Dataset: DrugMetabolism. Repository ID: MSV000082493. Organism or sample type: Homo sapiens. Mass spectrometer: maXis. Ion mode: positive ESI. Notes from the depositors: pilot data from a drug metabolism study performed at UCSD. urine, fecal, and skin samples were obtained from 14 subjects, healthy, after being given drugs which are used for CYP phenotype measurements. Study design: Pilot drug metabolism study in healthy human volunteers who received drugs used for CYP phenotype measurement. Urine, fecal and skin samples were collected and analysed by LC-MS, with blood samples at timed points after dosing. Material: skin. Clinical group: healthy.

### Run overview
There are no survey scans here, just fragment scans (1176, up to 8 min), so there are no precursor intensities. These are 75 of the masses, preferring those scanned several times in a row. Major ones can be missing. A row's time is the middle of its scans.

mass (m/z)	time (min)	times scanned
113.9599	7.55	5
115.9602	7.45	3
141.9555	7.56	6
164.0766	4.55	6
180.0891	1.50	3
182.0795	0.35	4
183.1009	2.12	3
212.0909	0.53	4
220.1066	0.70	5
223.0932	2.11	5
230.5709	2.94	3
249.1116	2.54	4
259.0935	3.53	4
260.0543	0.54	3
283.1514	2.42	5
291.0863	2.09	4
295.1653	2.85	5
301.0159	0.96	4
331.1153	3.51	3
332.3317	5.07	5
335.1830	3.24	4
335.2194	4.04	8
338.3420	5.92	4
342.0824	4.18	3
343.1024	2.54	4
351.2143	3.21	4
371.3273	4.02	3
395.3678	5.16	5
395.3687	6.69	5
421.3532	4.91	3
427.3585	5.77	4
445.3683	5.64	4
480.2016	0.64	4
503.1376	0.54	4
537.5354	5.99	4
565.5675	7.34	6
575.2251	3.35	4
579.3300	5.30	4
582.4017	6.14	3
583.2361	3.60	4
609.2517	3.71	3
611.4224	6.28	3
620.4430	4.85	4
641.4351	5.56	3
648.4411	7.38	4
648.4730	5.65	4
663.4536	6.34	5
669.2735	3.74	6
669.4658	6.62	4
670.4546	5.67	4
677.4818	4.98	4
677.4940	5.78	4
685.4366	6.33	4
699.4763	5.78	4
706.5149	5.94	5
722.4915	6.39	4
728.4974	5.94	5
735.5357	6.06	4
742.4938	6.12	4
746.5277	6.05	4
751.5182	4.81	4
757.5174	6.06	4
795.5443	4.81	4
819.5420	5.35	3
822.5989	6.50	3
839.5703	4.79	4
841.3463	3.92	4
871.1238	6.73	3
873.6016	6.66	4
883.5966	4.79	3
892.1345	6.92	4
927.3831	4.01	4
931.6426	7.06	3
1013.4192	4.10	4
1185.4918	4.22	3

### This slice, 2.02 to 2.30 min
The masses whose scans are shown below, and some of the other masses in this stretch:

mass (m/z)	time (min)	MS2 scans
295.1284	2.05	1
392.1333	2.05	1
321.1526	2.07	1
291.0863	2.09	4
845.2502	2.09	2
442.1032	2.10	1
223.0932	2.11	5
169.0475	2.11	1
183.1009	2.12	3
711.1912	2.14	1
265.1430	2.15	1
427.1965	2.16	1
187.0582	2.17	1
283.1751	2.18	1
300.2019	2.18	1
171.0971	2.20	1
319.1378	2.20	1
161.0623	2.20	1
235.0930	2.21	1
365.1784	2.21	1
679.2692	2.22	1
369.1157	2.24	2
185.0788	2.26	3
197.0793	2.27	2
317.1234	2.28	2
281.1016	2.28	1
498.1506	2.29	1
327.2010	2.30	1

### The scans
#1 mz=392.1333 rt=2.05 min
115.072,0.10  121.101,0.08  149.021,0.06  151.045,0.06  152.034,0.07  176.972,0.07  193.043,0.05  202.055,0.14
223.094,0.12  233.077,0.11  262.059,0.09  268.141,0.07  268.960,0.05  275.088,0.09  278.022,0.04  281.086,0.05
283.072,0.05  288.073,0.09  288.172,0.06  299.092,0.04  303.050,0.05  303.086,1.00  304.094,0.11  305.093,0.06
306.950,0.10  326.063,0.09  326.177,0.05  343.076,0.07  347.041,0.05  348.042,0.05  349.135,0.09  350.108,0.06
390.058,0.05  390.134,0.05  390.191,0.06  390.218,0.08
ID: Likely formula C19H21NO8 ([M+H]+, ion C19H22NO8+). A better scan would help confirm this. (p = 0.72).
Peak assignments:
  m/z 121.101 C9H13+
  m/z 152.034 C7H6NO3+
  m/z 202.055 C4H12NO8+
  m/z 223.094 C12H15O4+
  m/z 275.088 C15H15O5+
  m/z 288.073 C11H14NO8+
  m/z 299.092 C17H15O5+ (loss of C2H7NO3)
  m/z 303.050 C15H11O7+ (loss of C4H11NO)
  m/z 303.086 C16H15O6+ (loss of C3H7NO2)
  m/z 326.063 C17H12NO6+
  m/z 343.076 C18H15O7+
Candidates for C19H21NO8 [M+H]+, with the chance of each:
  CC(NCc1c(O)cc(O)c2c1OC(c1ccc(O)c(O)c1)C(O)C2)C(=O)O (in silico) 11%
  not listed 89%

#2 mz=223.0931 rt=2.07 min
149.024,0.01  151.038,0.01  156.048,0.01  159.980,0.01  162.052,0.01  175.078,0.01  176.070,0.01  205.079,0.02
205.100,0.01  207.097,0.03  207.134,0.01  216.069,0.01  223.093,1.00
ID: Composition C10H16NaO4+; not identified further. A better scan would help confirm this.

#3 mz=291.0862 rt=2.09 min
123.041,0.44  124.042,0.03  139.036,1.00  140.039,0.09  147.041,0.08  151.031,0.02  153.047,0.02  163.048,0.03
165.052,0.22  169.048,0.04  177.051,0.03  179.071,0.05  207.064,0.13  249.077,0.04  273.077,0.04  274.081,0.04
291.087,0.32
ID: Composition C15H15O6+; not identified further. A better scan would help confirm this. Much of the strong signal is not assigned to this ion.

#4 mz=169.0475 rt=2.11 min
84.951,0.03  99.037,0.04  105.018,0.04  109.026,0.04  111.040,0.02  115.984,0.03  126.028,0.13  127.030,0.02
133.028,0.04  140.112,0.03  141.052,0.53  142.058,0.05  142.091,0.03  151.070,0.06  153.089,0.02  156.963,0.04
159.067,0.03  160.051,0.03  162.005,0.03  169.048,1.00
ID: Best ion formula, uncertain: C8H9O4+. A better scan would help confirm this.

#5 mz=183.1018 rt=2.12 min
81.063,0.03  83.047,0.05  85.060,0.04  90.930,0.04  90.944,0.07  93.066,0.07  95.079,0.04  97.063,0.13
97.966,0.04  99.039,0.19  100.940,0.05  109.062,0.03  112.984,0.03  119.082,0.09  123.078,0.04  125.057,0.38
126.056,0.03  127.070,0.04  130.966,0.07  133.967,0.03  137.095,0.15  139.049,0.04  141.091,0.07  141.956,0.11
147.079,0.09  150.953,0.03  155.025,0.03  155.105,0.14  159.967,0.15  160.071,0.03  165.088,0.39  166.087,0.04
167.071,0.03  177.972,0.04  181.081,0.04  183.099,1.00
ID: Composition C10H15O3+; not identified further. A better scan would help confirm this.

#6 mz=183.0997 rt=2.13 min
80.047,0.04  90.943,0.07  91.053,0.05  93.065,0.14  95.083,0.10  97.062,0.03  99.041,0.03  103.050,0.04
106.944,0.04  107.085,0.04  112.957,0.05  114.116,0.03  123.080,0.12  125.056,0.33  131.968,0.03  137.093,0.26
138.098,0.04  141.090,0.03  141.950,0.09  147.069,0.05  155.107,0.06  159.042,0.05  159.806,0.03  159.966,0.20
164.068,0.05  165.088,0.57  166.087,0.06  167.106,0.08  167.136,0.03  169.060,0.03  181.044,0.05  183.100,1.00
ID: Best ion formula, uncertain: C10H15O3+.

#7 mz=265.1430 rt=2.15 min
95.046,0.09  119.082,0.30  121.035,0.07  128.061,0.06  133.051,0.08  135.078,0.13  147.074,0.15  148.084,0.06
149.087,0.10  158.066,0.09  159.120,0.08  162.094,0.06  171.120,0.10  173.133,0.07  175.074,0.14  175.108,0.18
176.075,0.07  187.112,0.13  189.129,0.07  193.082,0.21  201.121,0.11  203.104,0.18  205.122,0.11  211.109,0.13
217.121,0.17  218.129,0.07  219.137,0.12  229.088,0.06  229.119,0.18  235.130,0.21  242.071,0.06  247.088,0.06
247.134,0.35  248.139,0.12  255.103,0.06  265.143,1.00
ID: Composition C15H21O4+; not identified further.

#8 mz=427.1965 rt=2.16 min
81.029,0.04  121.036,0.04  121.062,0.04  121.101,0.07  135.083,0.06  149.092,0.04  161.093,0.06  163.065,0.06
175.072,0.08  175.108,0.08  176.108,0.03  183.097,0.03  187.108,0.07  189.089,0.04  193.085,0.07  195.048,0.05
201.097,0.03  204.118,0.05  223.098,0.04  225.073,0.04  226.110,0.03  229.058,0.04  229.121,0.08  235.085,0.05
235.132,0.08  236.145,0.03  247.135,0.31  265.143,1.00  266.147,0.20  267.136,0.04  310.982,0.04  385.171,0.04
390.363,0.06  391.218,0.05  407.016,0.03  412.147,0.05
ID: Best ion formula, uncertain: C21H31O9+. A better scan would help confirm this. (p = 0.81).
Peak assignments:
  m/z 121.101 C9H13+
  m/z 193.085 C11H13O3+
  m/z 195.048 C6H11O7+
  m/z 229.121 C15H17O2+
  m/z 235.132 C14H19O3+
  m/z 265.143 C15H21O4+
  m/z 267.136 C18H19O2+

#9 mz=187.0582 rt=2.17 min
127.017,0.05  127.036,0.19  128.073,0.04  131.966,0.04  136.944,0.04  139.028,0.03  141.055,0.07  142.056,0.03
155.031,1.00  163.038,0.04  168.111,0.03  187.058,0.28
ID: Composition C8H11O5+; not identified further. A better scan would help confirm this. Much of the strong signal is not assigned to this ion.

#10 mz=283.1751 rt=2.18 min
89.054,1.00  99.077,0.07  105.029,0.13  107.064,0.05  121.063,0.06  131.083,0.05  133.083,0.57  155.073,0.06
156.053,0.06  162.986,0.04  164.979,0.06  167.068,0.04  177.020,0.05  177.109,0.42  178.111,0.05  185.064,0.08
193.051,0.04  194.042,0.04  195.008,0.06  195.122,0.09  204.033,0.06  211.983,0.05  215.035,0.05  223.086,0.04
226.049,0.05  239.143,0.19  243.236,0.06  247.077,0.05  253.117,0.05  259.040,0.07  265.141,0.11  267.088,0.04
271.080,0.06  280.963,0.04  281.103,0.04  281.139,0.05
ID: Composition C12H27O7+; not identified further. A better scan would help confirm this. Much of the strong signal is not assigned to this ion.

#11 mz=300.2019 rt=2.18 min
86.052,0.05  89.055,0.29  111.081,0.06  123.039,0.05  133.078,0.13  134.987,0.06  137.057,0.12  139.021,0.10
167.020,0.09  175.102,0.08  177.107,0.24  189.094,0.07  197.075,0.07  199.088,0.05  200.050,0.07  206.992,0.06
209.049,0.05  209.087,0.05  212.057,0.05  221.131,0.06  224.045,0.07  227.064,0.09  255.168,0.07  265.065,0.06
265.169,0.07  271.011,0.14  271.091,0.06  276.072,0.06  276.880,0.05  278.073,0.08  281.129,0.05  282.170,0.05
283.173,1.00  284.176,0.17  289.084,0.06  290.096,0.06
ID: Best ion formula, uncertain: C12H30NO7+. This ion alone may not settle the call.

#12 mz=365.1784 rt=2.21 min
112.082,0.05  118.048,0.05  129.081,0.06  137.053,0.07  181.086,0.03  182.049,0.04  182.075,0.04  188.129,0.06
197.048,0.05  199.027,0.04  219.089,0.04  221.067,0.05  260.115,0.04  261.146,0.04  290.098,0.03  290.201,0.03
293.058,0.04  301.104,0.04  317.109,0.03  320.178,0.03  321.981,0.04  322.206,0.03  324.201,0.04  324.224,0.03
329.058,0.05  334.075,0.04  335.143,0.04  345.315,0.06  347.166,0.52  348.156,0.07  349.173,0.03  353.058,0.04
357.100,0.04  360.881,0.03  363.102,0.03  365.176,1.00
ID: Neutral losses: H2O to 347.166. Fragments with one fitting formula: 118.048 C4H8NO3+.

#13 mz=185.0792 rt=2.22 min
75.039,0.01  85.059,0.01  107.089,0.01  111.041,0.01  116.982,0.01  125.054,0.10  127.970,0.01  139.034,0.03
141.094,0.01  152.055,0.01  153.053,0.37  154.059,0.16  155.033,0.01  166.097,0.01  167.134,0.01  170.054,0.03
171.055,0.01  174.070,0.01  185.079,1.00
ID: [M+H]+ of C9H12O4; probably 3,4,5-Trimethoxyphenol, COc1cc(O)cc(OC)c1OC or a near isomer. (p = 0.78).
Peak assignments:
  m/z 153.053 C8H9O3+ (loss of CH4O)
  m/z 185.079 C9H13O4+ precursor
Candidates for C9H12O4 [M+H]+, with the chance of each:
  3,4,5-Trimethoxyphenol, COc1cc(O)cc(OC)c1OC 34%
  2,4,5-trimethoxyphenol, COc1cc(OC)c(OC)cc1O 15%
  2,3,5-trimethoxyphenol, COc1cc(O)c(OC)c(OC)c1 4%
  2,4,6-Trimethoxyphenol, COc1cc(OC)c(O)c(OC)c1 4%
  not listed 43%

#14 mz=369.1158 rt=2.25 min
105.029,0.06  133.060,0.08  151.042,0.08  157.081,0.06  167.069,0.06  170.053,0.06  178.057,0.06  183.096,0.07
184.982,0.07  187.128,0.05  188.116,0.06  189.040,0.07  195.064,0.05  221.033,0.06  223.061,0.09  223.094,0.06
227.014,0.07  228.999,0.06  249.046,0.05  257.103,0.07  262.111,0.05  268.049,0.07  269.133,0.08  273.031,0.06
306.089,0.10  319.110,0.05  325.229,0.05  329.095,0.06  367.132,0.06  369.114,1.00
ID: Likely formula C15H22O9 ([M+Na]+, ion C15H22NaO9+). This ion alone may not settle the call. (p = 0.75).
Peak assignments:
  m/z 105.029 C5H6NaO+
  m/z 133.060 C7H10NaO+
  m/z 167.069 C9H11O3+
  m/z 189.040 C7H9O6+
  m/z 195.064 C10H11O4+
  m/z 223.061 C11H11O5+
  m/z 227.014 C7H8NaO7+
  m/z 228.999 C8H5O8+
  m/z 257.103 C12H17O6+
  m/z 269.133 C12H22NaO5+ (loss of C3O4)
  m/z 369.114 C15H22NaO9+ precursor

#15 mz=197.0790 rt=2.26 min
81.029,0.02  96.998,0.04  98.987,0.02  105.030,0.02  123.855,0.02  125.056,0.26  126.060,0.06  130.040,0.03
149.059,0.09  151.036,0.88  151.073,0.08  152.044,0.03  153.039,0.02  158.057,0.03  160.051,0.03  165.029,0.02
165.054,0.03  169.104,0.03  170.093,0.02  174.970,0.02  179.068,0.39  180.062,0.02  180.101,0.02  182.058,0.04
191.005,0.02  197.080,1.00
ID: Composition C10H13O4+; not identified further. A better scan would help confirm this.

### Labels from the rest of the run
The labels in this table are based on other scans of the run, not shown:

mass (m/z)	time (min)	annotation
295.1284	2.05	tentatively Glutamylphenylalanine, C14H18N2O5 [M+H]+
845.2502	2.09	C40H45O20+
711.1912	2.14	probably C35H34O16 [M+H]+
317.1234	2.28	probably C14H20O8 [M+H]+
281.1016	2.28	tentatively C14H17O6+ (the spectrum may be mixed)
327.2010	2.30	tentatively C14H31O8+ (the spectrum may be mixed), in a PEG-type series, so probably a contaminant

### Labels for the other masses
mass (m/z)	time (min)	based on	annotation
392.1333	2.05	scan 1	probably C19H21NO8 [M+H]+
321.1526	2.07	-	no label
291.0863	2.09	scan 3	probably C15H15O6+ (the spectrum may be mixed)
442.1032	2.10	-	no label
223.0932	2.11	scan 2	probably C10H16NaO4+
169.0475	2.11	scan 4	tentatively C8H9O4+
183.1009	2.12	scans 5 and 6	probably C10H15O3+
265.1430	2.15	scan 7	probably C15H21O4+
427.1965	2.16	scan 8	tentatively C21H31O9+
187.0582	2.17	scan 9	probably C8H11O5+ (the spectrum may be mixed)
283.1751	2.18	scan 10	probably C12H27O7+ (the spectrum may be mixed), in a PEG-type series, so probably a contaminant
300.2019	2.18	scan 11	tentatively C12H30NO7+, in a PEG-type series, so probably a contaminant
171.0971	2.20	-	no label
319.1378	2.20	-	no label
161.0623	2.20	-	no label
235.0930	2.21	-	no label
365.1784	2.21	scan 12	no label
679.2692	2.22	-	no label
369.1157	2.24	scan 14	probably C15H22O9 [M+Na]+
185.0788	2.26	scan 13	likely 3,4,5-Trimethoxyphenol or an isomer, C9H12O4 [M+H]+
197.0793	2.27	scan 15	probably C10H13O4+
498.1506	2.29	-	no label